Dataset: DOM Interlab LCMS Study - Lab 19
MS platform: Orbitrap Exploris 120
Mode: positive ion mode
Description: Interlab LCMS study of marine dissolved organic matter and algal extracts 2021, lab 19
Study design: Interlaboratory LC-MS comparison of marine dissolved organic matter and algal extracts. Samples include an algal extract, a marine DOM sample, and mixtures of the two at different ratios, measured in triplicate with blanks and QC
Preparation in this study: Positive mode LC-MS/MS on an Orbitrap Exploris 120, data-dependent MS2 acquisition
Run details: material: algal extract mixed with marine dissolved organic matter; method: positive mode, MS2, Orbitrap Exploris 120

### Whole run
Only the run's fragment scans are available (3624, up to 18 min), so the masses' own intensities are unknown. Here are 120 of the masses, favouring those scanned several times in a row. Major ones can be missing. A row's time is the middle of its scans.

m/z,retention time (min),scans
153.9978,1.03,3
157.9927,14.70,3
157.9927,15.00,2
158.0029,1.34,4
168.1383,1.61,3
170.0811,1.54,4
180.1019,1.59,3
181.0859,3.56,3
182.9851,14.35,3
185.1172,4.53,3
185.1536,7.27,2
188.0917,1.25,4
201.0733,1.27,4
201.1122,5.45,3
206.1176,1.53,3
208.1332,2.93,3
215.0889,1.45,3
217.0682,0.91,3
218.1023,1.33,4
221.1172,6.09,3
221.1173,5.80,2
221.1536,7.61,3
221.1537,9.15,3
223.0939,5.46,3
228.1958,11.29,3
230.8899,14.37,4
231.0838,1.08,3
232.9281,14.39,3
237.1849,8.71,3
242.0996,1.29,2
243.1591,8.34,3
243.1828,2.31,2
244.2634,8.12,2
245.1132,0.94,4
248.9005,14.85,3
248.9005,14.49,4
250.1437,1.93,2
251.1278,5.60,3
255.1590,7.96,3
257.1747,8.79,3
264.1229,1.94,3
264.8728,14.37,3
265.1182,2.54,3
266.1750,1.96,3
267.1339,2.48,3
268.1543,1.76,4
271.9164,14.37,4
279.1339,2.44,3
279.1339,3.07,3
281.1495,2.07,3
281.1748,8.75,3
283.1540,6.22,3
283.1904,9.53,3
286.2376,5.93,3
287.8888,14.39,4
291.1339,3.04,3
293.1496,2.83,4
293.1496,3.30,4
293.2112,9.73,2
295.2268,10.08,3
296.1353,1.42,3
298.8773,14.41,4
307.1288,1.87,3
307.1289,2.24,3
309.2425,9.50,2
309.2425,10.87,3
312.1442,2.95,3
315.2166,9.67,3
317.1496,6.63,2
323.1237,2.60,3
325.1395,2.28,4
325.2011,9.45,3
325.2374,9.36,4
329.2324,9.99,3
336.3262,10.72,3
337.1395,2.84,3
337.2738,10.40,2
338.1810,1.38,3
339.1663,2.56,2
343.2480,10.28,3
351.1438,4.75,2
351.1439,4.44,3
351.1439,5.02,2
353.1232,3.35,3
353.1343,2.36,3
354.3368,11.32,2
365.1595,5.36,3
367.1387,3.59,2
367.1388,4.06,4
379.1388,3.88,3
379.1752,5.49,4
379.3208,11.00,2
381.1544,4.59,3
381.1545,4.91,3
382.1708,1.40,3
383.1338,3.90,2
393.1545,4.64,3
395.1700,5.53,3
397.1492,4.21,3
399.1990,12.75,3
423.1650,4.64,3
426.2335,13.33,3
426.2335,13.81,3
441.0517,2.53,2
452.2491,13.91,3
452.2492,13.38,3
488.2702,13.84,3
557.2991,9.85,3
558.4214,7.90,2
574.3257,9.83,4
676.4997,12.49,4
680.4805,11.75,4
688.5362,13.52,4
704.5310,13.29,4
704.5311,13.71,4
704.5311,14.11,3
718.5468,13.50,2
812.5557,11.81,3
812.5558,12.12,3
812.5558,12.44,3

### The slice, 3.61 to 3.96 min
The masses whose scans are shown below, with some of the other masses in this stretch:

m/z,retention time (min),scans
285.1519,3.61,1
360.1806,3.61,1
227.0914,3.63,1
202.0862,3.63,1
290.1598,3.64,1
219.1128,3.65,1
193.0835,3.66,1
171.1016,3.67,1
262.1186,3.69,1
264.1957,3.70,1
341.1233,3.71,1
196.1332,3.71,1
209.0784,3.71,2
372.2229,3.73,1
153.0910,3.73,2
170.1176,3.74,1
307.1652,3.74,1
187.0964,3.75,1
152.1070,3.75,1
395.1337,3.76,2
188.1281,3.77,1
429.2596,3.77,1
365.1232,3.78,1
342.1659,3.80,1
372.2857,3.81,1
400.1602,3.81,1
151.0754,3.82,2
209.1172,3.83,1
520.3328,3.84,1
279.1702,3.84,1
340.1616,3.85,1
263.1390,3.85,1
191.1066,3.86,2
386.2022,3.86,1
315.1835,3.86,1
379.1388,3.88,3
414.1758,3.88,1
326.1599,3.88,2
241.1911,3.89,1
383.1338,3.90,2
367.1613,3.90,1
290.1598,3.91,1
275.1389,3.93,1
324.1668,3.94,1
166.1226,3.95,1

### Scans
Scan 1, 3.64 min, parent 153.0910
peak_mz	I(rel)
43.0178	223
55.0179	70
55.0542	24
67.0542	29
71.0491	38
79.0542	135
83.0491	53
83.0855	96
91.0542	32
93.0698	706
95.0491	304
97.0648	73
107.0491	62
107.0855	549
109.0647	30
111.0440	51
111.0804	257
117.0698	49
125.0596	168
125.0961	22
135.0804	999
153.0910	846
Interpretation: The ion is C9H13O2+. Confidence 1.00.

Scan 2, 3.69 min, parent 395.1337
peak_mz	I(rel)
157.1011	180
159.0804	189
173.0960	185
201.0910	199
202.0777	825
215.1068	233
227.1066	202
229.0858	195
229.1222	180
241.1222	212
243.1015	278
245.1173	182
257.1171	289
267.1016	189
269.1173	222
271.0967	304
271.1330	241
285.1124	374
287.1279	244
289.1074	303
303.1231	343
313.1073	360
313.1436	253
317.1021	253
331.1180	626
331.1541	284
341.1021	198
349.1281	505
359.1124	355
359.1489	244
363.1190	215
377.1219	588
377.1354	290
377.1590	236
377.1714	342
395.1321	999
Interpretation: The ion is C19H23O9+. Confidence 0.99.

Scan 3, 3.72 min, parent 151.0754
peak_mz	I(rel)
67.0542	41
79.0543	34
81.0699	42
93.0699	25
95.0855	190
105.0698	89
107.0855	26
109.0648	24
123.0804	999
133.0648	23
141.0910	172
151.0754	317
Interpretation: The ion is C9H11O2+. Confidence 1.00.

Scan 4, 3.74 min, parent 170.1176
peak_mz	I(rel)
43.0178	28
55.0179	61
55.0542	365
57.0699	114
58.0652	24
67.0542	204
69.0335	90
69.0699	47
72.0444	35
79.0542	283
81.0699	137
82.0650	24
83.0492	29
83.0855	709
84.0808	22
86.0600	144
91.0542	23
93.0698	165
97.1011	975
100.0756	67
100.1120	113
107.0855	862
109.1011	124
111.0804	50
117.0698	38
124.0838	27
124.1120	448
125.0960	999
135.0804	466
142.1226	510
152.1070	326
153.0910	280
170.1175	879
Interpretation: The ion is C9H16NO2+. Confidence 1.00.

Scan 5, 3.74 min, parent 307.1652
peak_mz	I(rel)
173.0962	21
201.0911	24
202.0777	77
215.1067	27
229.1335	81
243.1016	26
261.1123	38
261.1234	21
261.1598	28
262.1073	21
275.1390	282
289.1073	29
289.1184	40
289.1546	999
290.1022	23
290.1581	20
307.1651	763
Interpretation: C16H23N2O4+; most likely C16H22N2O4 as [M+H]+. No structure assigned. Confidence 0.88.

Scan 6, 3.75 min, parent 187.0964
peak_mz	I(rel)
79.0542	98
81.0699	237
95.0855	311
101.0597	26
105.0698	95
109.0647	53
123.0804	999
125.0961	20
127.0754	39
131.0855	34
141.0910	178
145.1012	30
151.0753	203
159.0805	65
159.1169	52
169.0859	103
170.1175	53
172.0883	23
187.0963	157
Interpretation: C9H15O4+; most likely C9H14O4 as [M+H]+. No structure assigned. Confidence 0.95.
Chance of each structure for C9H14O4 [M+H]+: 3-(7-oxooxepan-2-yl)propanoic acid, O=C(O)CCC1CCCCC(=O)O1: 0.06; something else: 0.94

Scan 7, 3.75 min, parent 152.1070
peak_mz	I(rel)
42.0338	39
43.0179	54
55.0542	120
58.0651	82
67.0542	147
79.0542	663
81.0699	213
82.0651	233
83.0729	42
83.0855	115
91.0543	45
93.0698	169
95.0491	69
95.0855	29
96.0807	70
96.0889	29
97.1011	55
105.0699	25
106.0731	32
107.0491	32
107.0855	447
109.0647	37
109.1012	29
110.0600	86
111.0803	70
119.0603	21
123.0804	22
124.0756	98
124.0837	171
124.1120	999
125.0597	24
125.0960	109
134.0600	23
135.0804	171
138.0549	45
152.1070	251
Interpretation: The ion is C9H14NO+. Confidence 0.99.

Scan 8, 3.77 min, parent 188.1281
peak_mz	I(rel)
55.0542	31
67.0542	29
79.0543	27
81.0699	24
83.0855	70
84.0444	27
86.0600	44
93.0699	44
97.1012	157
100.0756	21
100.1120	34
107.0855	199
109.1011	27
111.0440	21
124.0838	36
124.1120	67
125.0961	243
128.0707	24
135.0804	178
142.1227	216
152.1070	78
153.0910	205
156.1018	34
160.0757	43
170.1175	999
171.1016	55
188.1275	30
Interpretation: Neutral losses: H2O to 170.1175, H2O + NH3 to 153.0910, CH2O2 to 142.1227. [M+H]+ of C9H17NO3; best candidate, uncertain: 9-amino-9-oxononanoic acid, NC(=O)CCCCCCCC(=O)O. Confidence 0.52. Likely class: Fatty Acyls.
Chance of each structure for C9H17NO3 [M+H]+: 9-amino-9-oxononanoic acid, NC(=O)CCCCCCCC(=O)O: 0.52; 8-amino-7-oxononanoic acid, CC(N)C(=O)CCCCCC(=O)O: 0.07; 8-amino-2-methyl-8-oxooctanoic acid, CC(CCCCCC(N)=O)C(=O)O: 0.05; something else: 0.36

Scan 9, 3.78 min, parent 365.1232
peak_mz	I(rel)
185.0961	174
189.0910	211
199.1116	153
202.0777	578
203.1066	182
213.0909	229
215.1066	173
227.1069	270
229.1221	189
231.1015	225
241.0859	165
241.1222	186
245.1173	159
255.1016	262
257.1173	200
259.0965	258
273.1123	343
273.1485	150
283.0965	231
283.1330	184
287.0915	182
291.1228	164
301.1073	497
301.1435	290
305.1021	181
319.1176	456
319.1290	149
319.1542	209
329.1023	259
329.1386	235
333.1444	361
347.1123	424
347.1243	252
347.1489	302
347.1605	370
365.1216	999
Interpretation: The ion is C18H21O8+. Confidence 0.99.

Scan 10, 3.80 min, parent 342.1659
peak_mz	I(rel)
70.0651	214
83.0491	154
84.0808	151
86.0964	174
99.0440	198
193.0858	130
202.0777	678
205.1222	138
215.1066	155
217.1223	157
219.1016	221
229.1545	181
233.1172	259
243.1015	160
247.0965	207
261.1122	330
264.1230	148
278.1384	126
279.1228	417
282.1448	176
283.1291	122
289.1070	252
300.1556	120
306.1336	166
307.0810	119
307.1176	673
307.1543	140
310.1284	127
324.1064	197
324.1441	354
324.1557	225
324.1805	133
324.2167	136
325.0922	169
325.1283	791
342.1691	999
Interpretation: Neutral losses: H2O to 324.1557, C2H2O to 300.1556, C2H4O2 to 282.1448. Low-mass fragments fit 99.0440 C5H7O2+, 86.0964 C5H12N+, 84.0808 C5H10N+, 83.0491 C5H7O+, 70.0651 C4H8N+. Often a marker: 86.0964 (leucine or isoleucine immonium), 84.0808 (lysine or pipecolate immonium), 70.0651 (proline immonium); isomers are possible.

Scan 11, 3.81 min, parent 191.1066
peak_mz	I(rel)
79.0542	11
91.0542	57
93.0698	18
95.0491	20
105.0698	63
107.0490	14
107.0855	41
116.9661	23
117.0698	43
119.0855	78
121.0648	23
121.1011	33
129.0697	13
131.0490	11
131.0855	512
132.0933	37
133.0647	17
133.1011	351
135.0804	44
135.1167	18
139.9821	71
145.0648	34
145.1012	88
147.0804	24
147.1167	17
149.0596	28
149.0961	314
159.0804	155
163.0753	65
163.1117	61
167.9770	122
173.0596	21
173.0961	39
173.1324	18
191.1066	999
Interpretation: The ion is C12H15O2+. Confidence 1.00.

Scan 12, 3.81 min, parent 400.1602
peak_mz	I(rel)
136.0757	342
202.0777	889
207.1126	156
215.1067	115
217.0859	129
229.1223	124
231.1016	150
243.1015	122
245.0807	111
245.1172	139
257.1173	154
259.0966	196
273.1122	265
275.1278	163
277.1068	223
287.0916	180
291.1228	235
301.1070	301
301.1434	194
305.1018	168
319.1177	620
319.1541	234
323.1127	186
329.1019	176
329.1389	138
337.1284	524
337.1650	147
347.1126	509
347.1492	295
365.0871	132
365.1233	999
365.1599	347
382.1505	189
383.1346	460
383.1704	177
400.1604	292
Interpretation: The ion is C18H26NO9+. Confidence 1.00.

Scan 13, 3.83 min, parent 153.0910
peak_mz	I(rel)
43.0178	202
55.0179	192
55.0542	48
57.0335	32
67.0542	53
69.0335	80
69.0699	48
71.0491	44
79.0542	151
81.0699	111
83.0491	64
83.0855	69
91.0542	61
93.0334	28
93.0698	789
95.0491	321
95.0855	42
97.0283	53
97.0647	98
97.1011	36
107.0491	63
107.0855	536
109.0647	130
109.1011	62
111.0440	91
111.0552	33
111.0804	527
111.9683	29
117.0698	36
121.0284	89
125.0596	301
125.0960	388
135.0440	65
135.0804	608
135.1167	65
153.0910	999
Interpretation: The ion is C9H13O2+. May be an in-source fragment. Confidence 1.00.

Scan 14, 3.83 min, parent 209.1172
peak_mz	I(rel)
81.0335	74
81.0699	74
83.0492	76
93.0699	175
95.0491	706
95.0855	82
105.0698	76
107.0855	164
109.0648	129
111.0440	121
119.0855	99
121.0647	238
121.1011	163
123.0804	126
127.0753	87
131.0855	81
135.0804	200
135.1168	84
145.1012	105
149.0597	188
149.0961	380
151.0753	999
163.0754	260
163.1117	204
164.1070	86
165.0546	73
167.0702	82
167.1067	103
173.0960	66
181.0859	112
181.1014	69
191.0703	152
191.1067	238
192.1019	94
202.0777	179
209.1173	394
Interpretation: The ion is C12H17O3+. Confidence 0.99.

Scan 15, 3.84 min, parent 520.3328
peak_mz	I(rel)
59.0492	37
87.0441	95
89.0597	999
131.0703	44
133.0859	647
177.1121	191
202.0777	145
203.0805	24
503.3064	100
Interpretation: [M+NH4]+ of undecaethylene glycol (C22H46O12); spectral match. OCCOCCOCCOCCOCCOCCOCCOCCOCCOCCOCCO. Belongs to Organic oxygen compounds / Organooxygen compounds.

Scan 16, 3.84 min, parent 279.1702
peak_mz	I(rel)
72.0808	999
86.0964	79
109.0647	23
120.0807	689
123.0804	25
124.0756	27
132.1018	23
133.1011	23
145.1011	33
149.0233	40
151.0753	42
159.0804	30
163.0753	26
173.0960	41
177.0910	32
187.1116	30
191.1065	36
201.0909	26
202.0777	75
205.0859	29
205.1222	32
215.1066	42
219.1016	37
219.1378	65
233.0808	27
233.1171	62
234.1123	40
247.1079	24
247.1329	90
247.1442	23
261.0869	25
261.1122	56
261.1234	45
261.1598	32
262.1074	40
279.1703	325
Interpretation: C15H23N2O3+; most likely C15H22N2O3 as [M+H]+. No structure assigned. Confidence 0.92. Likely class: Carboxylic acids and derivatives.

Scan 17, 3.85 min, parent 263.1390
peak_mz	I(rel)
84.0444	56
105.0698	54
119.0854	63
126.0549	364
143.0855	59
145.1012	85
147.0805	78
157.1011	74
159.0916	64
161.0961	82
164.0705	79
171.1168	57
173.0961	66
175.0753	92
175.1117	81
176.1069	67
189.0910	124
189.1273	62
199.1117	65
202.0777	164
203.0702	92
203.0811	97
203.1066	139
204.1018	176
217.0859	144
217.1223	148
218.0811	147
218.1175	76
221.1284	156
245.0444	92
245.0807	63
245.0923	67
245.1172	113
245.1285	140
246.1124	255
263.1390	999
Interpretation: Best ion formula, uncertain: C14H19N2O3+. May be an in-source fragment. Confidence 0.72.

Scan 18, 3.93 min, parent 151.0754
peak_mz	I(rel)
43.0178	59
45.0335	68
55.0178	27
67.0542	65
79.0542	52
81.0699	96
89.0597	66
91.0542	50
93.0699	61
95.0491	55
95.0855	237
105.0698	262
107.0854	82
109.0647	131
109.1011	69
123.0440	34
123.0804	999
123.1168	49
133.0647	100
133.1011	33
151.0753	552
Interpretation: The ion is C9H11O2+. Confidence 1.00.

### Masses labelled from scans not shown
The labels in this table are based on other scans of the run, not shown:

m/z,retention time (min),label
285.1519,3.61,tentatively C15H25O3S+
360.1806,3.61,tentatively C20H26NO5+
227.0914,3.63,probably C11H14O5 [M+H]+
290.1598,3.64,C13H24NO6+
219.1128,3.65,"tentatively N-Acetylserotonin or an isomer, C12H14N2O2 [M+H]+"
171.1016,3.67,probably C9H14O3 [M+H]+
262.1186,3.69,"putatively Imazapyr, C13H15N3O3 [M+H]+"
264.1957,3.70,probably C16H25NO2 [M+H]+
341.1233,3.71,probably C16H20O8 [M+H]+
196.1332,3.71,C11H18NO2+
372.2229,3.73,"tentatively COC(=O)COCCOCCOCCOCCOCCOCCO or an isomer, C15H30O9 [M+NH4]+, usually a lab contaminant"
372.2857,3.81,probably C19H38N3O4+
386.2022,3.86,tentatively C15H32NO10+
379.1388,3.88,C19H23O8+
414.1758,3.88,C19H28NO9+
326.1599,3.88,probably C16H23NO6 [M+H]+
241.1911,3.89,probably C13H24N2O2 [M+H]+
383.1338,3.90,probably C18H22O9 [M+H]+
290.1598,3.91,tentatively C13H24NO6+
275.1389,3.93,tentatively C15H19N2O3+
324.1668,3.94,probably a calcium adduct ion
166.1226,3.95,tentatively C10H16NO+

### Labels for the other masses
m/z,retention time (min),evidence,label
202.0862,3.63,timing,probably [M+H-NH3]+ of the molecule that gives 219.1128 (tentatively N-Acetylserotonin or an isomer)
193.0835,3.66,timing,probably [M+Na]+ of the molecule that gives 171.1016 (C9H14O3)
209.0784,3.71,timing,probably [M+Na]+ of the molecule that gives 187.0964 (C9H14O4)
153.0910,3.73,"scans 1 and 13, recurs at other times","C9H13O2+ (perhaps background, or a peak's tail)"
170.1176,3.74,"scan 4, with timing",probably [M+H-H2O]+ of the molecule that gives 188.1281 (tentatively 9-amino-9-oxononanoic acid)
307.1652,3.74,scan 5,probably C16H22N2O4 [M+H]+
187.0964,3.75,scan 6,probably C9H14O4 [M+H]+
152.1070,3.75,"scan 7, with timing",probably [M+H-2H2O]+ of the molecule that gives 188.1281 (tentatively 9-amino-9-oxononanoic acid)
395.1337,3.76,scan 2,C19H23O9+
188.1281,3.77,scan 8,"tentatively 9-amino-9-oxononanoic acid, C9H17NO3 [M+H]+"
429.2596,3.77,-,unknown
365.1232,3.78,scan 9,C18H21O8+
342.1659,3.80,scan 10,unknown
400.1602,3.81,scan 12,C18H26NO9+
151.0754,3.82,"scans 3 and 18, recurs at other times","C9H11O2+ (perhaps background, or a peak's tail)"
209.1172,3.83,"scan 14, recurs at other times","C12H17O3+ (perhaps background, or a peak's tail)"
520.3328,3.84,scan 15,"putatively undecaethylene glycol, C22H46O12 [M+NH4]+, usually a lab contaminant"
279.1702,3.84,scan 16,probably C15H22N2O3 [M+H]+
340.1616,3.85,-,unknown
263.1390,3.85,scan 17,tentatively C14H19N2O3+
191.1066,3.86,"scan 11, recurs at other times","C12H15O2+ (perhaps background, or a peak's tail)"
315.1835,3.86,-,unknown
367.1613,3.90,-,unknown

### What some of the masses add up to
- At 3.65 min, 2 masses probably come from one molecule, tentatively N-Acetylserotonin or an isomer (C12H14N2O2): 219.1128 [M+H]+ and 202.0862 [M+H-NH3]+.
- At 3.67 min, 2 masses probably come from one molecule, C9H14O3: 171.1016 [M+H]+ and 193.0835 [M+Na]+.
- At 3.75 min, 2 masses probably come from one molecule, C9H14O4: 187.0964 [M+H]+ and 209.0784 [M+Na]+.
- At 3.77 min, 3 masses probably come from one molecule, tentatively 9-amino-9-oxononanoic acid (C9H17NO3): 188.1281 [M+H]+, 170.1176 [M+H-H2O]+ and 152.1070 [M+H-2H2O]+.